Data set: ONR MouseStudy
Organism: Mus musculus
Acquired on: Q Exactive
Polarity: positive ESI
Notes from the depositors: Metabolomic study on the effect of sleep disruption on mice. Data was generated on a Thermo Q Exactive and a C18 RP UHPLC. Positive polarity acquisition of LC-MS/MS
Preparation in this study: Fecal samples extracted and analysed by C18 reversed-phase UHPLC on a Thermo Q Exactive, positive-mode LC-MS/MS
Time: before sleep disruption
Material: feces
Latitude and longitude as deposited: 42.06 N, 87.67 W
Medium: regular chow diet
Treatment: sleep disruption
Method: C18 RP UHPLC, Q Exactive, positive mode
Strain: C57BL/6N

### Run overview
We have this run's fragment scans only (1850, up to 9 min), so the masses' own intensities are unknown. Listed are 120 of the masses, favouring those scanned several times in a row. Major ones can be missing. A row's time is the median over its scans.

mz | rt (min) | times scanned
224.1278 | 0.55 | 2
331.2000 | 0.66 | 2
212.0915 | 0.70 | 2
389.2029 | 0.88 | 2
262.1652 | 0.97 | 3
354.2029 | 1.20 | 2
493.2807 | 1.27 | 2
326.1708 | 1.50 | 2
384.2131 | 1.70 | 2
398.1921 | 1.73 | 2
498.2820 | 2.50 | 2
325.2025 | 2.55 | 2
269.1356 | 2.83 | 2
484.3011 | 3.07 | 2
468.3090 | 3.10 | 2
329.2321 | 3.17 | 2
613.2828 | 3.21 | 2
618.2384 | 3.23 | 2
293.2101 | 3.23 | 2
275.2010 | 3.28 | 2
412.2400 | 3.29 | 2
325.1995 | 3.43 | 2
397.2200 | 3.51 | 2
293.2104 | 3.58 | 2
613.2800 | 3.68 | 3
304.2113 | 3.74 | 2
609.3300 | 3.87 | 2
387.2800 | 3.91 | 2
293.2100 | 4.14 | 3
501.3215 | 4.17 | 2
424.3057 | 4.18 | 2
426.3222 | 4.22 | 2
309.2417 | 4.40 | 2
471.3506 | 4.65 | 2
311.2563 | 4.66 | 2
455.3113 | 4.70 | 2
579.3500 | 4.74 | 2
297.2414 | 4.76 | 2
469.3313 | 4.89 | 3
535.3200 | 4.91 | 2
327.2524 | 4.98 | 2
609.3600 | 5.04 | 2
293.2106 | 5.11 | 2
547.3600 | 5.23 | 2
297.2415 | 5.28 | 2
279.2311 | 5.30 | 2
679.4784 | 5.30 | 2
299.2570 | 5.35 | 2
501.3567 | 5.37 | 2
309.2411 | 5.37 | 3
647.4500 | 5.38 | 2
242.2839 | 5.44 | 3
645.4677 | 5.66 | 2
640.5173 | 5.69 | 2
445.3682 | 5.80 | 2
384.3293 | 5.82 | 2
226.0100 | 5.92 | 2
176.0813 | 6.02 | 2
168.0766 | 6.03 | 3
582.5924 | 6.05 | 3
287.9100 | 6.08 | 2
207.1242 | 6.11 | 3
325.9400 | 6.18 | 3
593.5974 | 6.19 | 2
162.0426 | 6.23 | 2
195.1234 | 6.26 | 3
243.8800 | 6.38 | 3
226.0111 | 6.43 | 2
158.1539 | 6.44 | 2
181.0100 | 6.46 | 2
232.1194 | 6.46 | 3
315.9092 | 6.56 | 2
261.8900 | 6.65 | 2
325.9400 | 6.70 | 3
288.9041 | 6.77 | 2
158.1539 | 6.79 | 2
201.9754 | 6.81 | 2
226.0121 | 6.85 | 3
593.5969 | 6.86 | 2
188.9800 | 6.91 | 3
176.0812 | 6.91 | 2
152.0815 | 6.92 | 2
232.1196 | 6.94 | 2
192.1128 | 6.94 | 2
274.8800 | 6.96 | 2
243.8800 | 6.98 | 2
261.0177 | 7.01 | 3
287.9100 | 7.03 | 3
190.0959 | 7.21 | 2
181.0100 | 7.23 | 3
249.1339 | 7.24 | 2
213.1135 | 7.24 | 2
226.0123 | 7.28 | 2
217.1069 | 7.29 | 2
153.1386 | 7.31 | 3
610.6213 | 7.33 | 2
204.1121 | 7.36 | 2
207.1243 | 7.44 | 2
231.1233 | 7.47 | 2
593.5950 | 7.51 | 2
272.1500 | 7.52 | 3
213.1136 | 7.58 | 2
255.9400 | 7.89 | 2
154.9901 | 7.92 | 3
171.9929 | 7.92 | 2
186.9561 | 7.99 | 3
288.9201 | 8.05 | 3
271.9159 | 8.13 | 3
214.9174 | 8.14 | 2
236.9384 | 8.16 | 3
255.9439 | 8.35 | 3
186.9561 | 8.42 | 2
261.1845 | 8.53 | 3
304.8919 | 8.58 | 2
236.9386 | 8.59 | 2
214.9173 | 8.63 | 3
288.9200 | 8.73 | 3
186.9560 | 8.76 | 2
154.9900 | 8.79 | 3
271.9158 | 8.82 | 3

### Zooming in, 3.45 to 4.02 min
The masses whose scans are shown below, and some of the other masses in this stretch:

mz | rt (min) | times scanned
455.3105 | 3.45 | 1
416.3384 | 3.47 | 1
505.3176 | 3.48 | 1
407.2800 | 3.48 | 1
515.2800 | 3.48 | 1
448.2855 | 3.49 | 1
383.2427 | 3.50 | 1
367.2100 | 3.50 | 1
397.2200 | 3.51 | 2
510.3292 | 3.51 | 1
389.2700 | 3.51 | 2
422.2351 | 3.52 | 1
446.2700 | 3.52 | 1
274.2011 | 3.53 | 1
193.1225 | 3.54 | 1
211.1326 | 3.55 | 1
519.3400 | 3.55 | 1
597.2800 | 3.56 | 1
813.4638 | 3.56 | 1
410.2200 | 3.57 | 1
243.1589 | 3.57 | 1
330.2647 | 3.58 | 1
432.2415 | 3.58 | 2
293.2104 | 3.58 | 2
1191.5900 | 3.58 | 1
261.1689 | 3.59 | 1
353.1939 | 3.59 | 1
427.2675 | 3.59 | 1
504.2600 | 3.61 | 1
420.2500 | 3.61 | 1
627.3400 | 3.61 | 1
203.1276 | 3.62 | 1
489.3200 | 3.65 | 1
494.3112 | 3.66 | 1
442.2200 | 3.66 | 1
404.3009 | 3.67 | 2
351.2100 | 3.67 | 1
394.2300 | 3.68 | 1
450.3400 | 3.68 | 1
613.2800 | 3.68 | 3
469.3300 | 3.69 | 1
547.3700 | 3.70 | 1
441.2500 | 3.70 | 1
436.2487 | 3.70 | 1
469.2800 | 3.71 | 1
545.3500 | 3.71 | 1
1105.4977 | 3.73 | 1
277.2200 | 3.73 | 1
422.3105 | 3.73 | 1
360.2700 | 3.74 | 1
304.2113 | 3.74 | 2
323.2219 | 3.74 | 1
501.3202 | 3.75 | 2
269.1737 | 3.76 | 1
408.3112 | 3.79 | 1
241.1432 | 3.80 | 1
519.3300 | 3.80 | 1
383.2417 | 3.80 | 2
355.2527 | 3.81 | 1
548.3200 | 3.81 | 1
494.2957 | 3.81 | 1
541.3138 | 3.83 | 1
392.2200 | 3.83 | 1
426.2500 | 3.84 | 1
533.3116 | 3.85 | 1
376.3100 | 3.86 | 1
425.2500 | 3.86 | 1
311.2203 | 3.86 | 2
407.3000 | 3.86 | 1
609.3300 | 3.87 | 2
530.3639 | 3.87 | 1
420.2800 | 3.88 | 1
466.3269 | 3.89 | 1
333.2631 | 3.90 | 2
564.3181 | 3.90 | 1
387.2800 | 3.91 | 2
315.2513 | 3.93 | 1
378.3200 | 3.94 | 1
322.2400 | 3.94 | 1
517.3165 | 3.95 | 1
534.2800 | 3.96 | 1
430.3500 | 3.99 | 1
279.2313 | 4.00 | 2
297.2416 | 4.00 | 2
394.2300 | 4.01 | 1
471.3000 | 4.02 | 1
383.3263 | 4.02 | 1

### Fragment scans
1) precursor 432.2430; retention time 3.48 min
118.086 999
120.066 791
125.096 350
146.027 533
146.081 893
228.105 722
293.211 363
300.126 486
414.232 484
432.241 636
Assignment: Ion formula probably C21H38NO6S+. This scan alone may not settle the call.
Fragment ions: 118.086 C5H12NO2+; 120.066 C4H10NO3+; 125.096 C8H13O+; 146.027 C5H8NO2S+; 146.081 C6H12NO3+; 228.105 C11H18NO2S+; 293.211 C18H29O3+ (C3H9NO3S lost); 300.126 C14H22NO4S+ (C7H16O2 lost); 414.232 C21H36NO5S+ (H2O lost); 432.241 C21H38NO6S+ precursor

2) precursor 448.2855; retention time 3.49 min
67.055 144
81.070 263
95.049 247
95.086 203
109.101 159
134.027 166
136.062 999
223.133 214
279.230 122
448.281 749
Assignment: Low-mass fragments fit 109.101 C8H13+, 95.086 C7H11+, 81.070 C6H9+, 67.055 C5H7+. Formula: undetermined. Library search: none.

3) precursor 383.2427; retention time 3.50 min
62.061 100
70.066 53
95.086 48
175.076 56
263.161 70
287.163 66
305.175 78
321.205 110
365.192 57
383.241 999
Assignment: Low-mass fragments fit 95.086 C7H11+, 70.066 C4H8N+, 62.061 C2H8NO+. Possible markers: 70.066 (proline immonium). Formula: undetermined. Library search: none.

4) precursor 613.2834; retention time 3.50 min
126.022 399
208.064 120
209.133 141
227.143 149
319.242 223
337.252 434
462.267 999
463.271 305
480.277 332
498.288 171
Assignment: [M+NH4]+ of C26H45NO10S2; a weak lead is 3-Sulfocholyltaurine, CC(CCC(=O)NCCS(=O)(=O)O)C1CCC2C3C(O)CC4CC(OS(=O)(=O)O)CCC4(C)C3CC(O)C12C or something close to it.
Chance of each structure for C26H45NO10S2 [M+NH4]+: 3-Sulfocholyltaurine, CC(CCC(=O)NCCS(=O)(=O)O)C1CCC2C3C(O)CC4CC(OS(=O)(=O)O)CCC4(C)C3CC(O)C12C, p=0.28; CC(CCC(=O)NCCS(=O)(=O)O)C1CCC2C3C(OS(=O)(=O)O)CC4CC(O)CCC4(C)C3CC(O)C12C, p=0.14; CC(CCC(=O)NCCS(=O)(=O)O)C1CCC2C3C(O)CC4CC(O)CCC4(C)C3CC(OS(=O)(=O)O)C12C (in silico), p=0.03; none of these, p=0.55
Fragment ions: 126.022 C2H8NO3S+; 208.064 C7H14NO4S+; 227.143 C16H19O+; 480.277 C22H42NO10+ (C4H7NS2 lost); 498.288 C23H48NO6S2+ (C3HNO4 lost)

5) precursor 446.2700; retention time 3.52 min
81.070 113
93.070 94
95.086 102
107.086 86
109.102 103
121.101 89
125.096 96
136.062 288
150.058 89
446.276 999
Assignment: Low-mass fragments fit 109.102 C8H13+, 107.086 C8H11+, 95.086 C7H11+, 93.070 C7H9+, 81.070 C6H9+. Formula: undetermined. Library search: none.

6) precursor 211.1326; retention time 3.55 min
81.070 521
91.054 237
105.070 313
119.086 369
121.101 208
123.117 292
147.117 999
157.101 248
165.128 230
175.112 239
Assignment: A weak lead: FA 12:2;O2, C12H20O4, [M+H-H2O]+.
Fragment ions: 81.070 C6H9+ (C6H10O3 lost); 91.054 C7H7+ (C5H12O3 lost); 105.070 C8H9+ (C4H10O3 lost); 119.086 C9H11+ (C3H8O3 lost); 123.117 C9H15+ (C3H4O3 lost); 147.117 C11H15+ (CH2O2 + H2O lost); 157.101 C12H13+ (3 H2O lost); 165.128 C11H17O+ (CH2O2 lost); 175.112 C12H15O+ (2 H2O lost)

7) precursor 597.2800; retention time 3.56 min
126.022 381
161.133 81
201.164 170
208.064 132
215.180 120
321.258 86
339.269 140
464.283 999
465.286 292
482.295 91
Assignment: Low-mass fragments fit 161.133 C12H17+. Formula: undetermined. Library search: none.

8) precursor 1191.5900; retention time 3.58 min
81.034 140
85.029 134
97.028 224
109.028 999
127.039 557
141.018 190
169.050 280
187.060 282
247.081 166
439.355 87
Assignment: Low-mass fragments fit 85.029 C4H5O2+. Formula: undetermined. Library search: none.

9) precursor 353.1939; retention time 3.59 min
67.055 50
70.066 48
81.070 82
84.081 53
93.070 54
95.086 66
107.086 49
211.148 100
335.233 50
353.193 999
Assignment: Low-mass fragments fit 107.086 C8H11+, 95.086 C7H11+, 93.070 C7H9+, 84.081 C5H10N+, 81.070 C6H9+, 70.066 C4H8N+, 67.055 C5H7+. Possible markers: 84.081 (lysine or pipecolate immonium), 70.066 (proline immonium). Formula: undetermined. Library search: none.

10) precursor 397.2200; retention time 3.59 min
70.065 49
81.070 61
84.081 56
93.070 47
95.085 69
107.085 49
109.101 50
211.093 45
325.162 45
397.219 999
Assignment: Low-mass fragments fit 109.101 C8H13+, 107.085 C8H11+, 95.085 C7H11+, 93.070 C7H9+, 84.081 C5H10N+, 81.070 C6H9+, 70.065 C4H8N+. Possible markers: 84.081 (lysine or pipecolate immonium), 70.065 (proline immonium). Formula: undetermined. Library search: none.

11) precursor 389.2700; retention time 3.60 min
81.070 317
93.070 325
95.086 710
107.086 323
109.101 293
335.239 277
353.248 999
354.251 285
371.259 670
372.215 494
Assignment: Neutral losses: H2O to 371.259, 2 H2O to 353.248, 3 H2O to 335.239. Low-mass fragments fit 109.101 C8H13+, 107.086 C8H11+, 95.086 C7H11+, 93.070 C7H9+, 81.070 C6H9+. Formula: undetermined. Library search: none.

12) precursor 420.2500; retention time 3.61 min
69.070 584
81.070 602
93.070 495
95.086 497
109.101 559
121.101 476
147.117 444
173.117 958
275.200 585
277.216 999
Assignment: Low-mass fragments fit 147.117 C11H15+, 109.101 C8H13+, 95.086 C7H11+, 93.070 C7H9+, 81.070 C6H9+, 69.070 C5H9+. Formula candidates: C20H39NO6P+, score 0.21; C22H34N3O5+, score 0.11. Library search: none.

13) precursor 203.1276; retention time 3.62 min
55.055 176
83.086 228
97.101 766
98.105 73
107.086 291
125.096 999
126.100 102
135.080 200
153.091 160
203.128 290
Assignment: [M+H]+ of C10H18O4; best candidate, uncertain: COC(=O)CCCCCCCC(=O)O.
Chance of each structure for C10H18O4 [M+H]+: COC(=O)CCCCCCCC(=O)O, p=0.66; Sebacic acid, O=C(O)CCCCCCCCC(=O)O, p=0.09; none of these, p=0.25
Fragment ions: 55.055 C4H7+ (C6H12O4 lost); 83.086 C6H11+ (C4H8O4 lost); 97.101 C7H13+ (C3H6O4 lost); 107.086 C8H11+; 125.096 C8H13O+ (C2H6O3 lost); 135.080 C9H11O+; 153.091 C9H13O2+; 203.128 C10H19O4+ precursor

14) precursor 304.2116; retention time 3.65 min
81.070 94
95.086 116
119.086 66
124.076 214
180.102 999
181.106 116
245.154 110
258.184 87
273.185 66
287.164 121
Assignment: Low-mass fragments fit 119.086 C9H11+, 95.086 C7H11+, 81.070 C6H9+. Formula: undetermined. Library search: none.

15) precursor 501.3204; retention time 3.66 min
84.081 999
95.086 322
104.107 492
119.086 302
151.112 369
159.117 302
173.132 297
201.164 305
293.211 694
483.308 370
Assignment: Neutral losses: H2O to 483.308. Low-mass fragments fit 159.117 C12H15+, 119.086 C9H11+, 104.107 C5H14NO+, 95.086 C7H11+, 84.081 C5H10N+. Possible markers: 104.107 (choline), 84.081 (lysine or pipecolate immonium). Formula candidates: C25H45N2O8+, score 0.08. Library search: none.

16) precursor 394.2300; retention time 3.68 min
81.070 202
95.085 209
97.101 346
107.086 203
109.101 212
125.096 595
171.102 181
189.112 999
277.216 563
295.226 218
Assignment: Ion formula probably C20H32N3O5+. This scan alone may not settle the call.
Fragment ions: 81.070 C6H9+; 95.085 C7H11+; 97.101 C7H13+; 107.086 C8H11+; 109.101 C8H13+; 125.096 C8H13O+; 171.102 C9H15O3+; 189.112 C9H17O4+; 277.216 C18H29O2+ (C2H3N3O3 lost); 295.226 C18H31O3+ (C2HN3O2 lost)

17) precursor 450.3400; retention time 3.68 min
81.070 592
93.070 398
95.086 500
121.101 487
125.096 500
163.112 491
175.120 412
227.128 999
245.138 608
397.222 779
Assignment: Low-mass fragments fit 95.086 C7H11+, 93.070 C7H9+, 81.070 C6H9+. Formula: undetermined. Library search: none.

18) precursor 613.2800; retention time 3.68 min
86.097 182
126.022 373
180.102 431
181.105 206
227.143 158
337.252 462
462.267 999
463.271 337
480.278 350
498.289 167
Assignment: [M+NH4]+ of C26H45NO10S2; a weak lead is 3-Sulfocholyltaurine, CC(CCC(=O)NCCS(=O)(=O)O)C1CCC2C3C(O)CC4CC(OS(=O)(=O)O)CCC4(C)C3CC(O)C12C or something close to it.
Chance of each structure for C26H45NO10S2 [M+NH4]+: 3-Sulfocholyltaurine, CC(CCC(=O)NCCS(=O)(=O)O)C1CCC2C3C(O)CC4CC(OS(=O)(=O)O)CCC4(C)C3CC(O)C12C, p=0.28; CC(CCC(=O)NCCS(=O)(=O)O)C1CCC2C3C(OS(=O)(=O)O)CC4CC(O)CCC4(C)C3CC(O)C12C, p=0.14; CC(CCC(=O)NCCS(=O)(=O)O)C1CCC2C3C(O)CC4CC(O)CCC4(C)C3CC(OS(=O)(=O)O)C12C (in silico), p=0.03; none of these, p=0.55
Fragment ions: 86.097 C5H12N+; 126.022 C2H8NO3S+; 180.102 C10H14NO2+; 227.143 C16H19O+; 498.289 C23H48NO6S2+ (C3HNO4 lost)

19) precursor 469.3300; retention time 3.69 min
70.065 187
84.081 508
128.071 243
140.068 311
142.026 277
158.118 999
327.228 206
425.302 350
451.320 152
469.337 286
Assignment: Neutral losses: H2O to 451.320. Low-mass fragments fit 84.081 C5H10N+, 70.065 C4H8N+. Possible markers: 84.081 (lysine or pipecolate immonium), 70.065 (proline immonium). Formula candidates: C25H45N2O6+, score 0.13. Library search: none.

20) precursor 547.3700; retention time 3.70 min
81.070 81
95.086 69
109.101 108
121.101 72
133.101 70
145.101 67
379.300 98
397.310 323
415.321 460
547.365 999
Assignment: Low-mass fragments fit 145.101 C11H13+, 109.101 C8H13+, 95.086 C7H11+, 81.070 C6H9+. Formula: undetermined. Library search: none.

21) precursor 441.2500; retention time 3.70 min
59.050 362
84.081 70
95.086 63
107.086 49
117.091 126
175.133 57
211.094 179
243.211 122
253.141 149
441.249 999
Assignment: Low-mass fragments fit 107.086 C8H11+, 95.086 C7H11+, 84.081 C5H10N+, 59.050 C3H7O+. Possible markers: 84.081 (lysine or pipecolate immonium). Formula candidates: C24H33N4O4+, score 0.20. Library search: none.

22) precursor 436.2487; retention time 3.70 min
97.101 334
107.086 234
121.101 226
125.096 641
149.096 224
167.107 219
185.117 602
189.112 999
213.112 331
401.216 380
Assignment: Formula candidates: C27H34NO4+, score 0.59; C24H38NO4S+, score 0.22. Top candidate: [M+H]+ of C27H33NO4. Under C27H34NO4+: fragment formulas: 213.112 C11H17O4+, 189.112 C9H17O4+, 185.117 C10H17O3+, 167.107 C10H15O2+, 149.096 C10H13O+, 125.096 C8H13O+, 107.086 C8H11+, 97.101 C7H13+. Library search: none.

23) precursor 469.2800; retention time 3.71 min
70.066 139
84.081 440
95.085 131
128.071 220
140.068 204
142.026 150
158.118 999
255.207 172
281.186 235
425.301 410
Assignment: Low-mass fragments fit 95.085 C7H11+, 84.081 C5H10N+, 70.066 C4H8N+. Possible markers: 84.081 (lysine or pipecolate immonium). Formula: undetermined. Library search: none.

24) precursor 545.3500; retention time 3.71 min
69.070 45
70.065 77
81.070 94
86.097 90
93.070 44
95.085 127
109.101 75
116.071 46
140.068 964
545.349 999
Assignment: Low-mass fragments fit 109.101 C8H13+, 95.085 C7H11+, 86.097 C5H12N+, 81.070 C6H9+, 70.065 C4H8N+. Formula: undetermined. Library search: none.

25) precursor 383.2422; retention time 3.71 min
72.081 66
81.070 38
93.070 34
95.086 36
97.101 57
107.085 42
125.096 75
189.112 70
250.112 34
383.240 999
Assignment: Low-mass fragments fit 107.085 C8H11+, 97.101 C7H13+, 95.086 C7H11+, 93.070 C7H9+, 81.070 C6H9+, 72.081 C4H10N+. Formula: undetermined. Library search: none.

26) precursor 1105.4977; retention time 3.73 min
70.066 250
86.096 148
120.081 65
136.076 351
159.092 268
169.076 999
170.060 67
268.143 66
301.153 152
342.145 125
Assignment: Low-mass fragments fit 120.081 C8H10N+, 86.096 C5H12N+, 70.066 C4H8N+. Possible markers: 70.066 (proline immonium). Formula: undetermined. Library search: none.

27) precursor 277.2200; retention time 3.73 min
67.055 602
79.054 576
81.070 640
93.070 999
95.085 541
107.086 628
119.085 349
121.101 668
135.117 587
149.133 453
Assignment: Low-mass fragments fit 67.055 C5H7+. Formula: undetermined. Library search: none.

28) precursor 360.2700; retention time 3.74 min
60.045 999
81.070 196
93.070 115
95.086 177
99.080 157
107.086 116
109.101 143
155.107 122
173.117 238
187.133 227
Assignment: Low-mass fragments fit 109.101 C8H13+, 107.086 C8H11+, 95.086 C7H11+, 93.070 C7H9+, 81.070 C6H9+, 60.045 C2H6NO+. Formula: undetermined. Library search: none.

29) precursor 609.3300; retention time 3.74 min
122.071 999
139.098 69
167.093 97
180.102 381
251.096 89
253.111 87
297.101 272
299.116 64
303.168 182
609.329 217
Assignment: Ion formula probably C33H45N4O7+. This scan alone may not settle the call.
Chance of each structure for C33H44N4O7 [M+H]+: CCC1=C(C)C(Cc2[nH]c(Cc3[nH]c(CC4NC(=O)C(C)=C4CCO)c(C)c3CCC(=O)O)c(CCC(=O)O)c2C)NC1=O, p=0.19; CC=C1C(=O)NC(Cc2[nH]c(Cc3[nH]c(=CC4NC(=O)C(C)C4CC)c(=CO)c3CCC(=O)O)c(CCC(=O)O)c2C)C1C, p=0.03; CCC1C(=O)NC(Cc2[nH]c(Cc3[nH]c(C=C4NC(=O)C(C)C4CC)c(C)c3CCC(=O)O)c(CCC(=O)O)c2C)C1=CO, p=0.03; none of these, p=0.75
Fragment ions: 122.071 C6H8N3+; 139.098 C6H11N4+; 167.093 C7H11N4O+; 180.102 C10H14NO2+; 297.101 C20H13N2O+; 609.329 C33H45N4O7+ precursor

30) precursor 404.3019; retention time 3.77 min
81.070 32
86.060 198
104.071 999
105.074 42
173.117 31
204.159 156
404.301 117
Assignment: Ion formula probably C21H42NO6+. This scan alone may not settle the call.
Fragment ions: 86.060 C4H8NO+; 104.071 C4H10NO2+; 204.159 C10H22NO3+; 404.301 C21H42NO6+ precursor

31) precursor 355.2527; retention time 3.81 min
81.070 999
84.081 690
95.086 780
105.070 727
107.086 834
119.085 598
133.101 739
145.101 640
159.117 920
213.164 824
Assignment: Low-mass fragments fit 145.101 C11H13+, 119.085 C9H11+, 107.086 C8H11+, 105.070 C8H9+, 95.086 C7H11+, 84.081 C5H10N+, 81.070 C6H9+. Possible markers: 84.081 (lysine or pipecolate immonium). Formula candidates: C18H35N4OS+, score 0.12. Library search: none.

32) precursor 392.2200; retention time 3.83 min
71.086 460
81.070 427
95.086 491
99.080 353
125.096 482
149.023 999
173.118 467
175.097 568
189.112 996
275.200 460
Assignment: Low-mass fragments fit 95.086 C7H11+, 81.070 C6H9+, 71.086 C5H11+. Formula candidates: C18H35NO6P+, score 0.10. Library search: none.

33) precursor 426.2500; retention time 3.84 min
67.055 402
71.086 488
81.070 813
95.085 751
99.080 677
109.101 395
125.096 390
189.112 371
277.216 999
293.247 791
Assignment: Low-mass fragments fit 109.101 C8H13+, 95.085 C7H11+, 81.070 C6H9+, 71.086 C5H11+, 67.055 C5H7+. Formula candidates: C22H36NO7+, score 0.30. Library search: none.

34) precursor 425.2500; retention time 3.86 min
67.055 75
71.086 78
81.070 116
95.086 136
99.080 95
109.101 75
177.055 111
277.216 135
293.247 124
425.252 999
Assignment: Low-mass fragments fit 109.101 C8H13+, 95.086 C7H11+, 81.070 C6H9+, 71.086 C5H11+, 67.055 C5H7+. Formula: undetermined. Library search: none.

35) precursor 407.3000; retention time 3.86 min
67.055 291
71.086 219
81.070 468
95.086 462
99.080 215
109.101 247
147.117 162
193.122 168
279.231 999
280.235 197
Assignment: C21H43O7+; most likely C21H42O7 as [M+H]+. No structure assigned.
Fragment ions: 67.055 C5H7+; 71.086 C5H11+; 81.070 C6H9+; 95.086 C7H11+; 99.080 C6H11O+; 109.101 C8H13+; 147.117 C11H15+; 193.122 C12H17O2+; 279.231 C18H31O2+

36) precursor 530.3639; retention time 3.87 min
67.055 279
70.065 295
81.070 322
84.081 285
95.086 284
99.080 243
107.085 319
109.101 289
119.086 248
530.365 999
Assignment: Low-mass fragments fit 119.086 C9H11+, 109.101 C8H13+, 107.085 C8H11+, 95.086 C7H11+, 84.081 C5H10N+, 81.070 C6H9+, 70.065 C4H8N+, 67.055 C5H7+. Possible markers: 84.081 (lysine or pipecolate immonium), 70.065 (proline immonium). Formula candidates: C35H48NO3+, score 0.26. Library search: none.

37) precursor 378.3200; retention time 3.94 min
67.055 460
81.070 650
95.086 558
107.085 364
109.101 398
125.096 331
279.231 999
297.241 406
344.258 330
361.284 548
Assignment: Ion formula probably C20H44NO5+.
Fragment ions: 67.055 C5H7+; 81.070 C6H9+; 95.086 C7H11+; 107.085 C8H11+; 109.101 C8H13+; 125.096 C8H13O+; 279.231 C18H31O2+; 297.241 C18H33O3+

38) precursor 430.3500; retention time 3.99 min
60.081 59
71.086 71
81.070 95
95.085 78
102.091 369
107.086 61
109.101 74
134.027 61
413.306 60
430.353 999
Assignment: Low-mass fragments fit 109.101 C8H13+, 107.086 C8H11+, 95.085 C7H11+, 81.070 C6H9+, 71.086 C5H11+, 60.081 C3H10N+. Formula candidates: C24H48NO5+, score 0.34. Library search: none.

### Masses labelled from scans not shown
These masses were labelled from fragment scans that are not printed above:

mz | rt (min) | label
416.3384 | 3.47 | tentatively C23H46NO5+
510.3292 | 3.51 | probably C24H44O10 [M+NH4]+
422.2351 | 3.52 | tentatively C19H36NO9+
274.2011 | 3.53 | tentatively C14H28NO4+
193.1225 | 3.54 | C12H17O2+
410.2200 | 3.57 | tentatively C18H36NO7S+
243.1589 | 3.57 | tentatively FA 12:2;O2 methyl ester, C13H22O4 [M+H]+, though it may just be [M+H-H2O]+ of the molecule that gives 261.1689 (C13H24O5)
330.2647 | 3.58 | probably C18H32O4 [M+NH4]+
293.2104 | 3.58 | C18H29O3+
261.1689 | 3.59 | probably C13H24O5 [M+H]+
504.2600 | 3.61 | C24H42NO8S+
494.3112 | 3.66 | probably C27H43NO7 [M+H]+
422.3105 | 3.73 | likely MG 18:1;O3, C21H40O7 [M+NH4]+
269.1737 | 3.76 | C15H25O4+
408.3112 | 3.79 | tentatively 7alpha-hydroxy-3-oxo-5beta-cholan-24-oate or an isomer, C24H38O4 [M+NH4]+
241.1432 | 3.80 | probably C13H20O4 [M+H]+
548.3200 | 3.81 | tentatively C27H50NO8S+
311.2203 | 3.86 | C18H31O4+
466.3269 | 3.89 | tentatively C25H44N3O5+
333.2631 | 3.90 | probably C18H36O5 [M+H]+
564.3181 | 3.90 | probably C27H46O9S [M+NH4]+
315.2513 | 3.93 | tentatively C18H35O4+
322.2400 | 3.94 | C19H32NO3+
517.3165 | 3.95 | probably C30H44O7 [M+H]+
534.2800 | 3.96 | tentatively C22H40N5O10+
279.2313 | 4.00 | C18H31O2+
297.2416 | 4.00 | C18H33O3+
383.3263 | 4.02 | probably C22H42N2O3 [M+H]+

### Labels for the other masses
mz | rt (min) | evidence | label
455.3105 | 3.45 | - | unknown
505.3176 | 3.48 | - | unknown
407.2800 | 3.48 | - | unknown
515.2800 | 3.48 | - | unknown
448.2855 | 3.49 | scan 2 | unknown
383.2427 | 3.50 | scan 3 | unknown
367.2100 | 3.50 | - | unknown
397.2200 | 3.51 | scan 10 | unknown
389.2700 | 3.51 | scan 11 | unknown
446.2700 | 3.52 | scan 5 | unknown
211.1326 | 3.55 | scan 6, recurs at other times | tentatively FA 12:2;O2, C12H20O4 [M+H-H2O]+ (perhaps background, or a peak's tail)
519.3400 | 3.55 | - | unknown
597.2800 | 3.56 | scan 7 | unknown
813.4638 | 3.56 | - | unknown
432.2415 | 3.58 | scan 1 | tentatively C21H38NO6S+
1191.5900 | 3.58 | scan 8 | unknown
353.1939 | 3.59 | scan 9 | unknown
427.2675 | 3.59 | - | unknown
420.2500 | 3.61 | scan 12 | unknown
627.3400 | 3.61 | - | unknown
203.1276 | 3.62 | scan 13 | tentatively COC(=O)CCCCCCCC(=O)O, C10H18O4 [M+H]+
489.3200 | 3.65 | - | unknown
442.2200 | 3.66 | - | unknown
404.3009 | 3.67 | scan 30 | tentatively C21H42NO6+
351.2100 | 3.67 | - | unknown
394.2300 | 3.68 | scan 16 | tentatively C20H32N3O5+
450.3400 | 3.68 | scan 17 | unknown
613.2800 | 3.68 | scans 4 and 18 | tentatively 3-Sulfocholyltaurine or an isomer, C26H45NO10S2 [M+NH4]+
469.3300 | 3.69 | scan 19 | unknown
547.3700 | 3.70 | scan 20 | unknown
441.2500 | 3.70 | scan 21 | unknown
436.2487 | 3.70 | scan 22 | unknown
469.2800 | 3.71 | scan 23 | unknown
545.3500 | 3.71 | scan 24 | unknown
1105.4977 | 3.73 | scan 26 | unknown
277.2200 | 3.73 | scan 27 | unknown
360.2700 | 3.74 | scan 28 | unknown
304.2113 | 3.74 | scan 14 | unknown
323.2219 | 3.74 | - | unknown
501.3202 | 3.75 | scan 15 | unknown
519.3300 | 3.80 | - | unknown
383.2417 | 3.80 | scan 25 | unknown
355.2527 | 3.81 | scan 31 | unknown
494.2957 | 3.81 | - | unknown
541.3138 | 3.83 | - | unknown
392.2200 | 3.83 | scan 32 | unknown
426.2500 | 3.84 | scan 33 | unknown
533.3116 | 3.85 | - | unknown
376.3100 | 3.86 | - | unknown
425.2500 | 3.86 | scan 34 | unknown
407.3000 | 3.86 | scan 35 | probably C21H42O7 [M+H]+
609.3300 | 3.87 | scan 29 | tentatively C33H45N4O7+
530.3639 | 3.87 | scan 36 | unknown
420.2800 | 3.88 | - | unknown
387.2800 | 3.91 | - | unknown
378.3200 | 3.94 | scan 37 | tentatively C20H44NO5+
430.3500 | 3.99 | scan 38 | unknown
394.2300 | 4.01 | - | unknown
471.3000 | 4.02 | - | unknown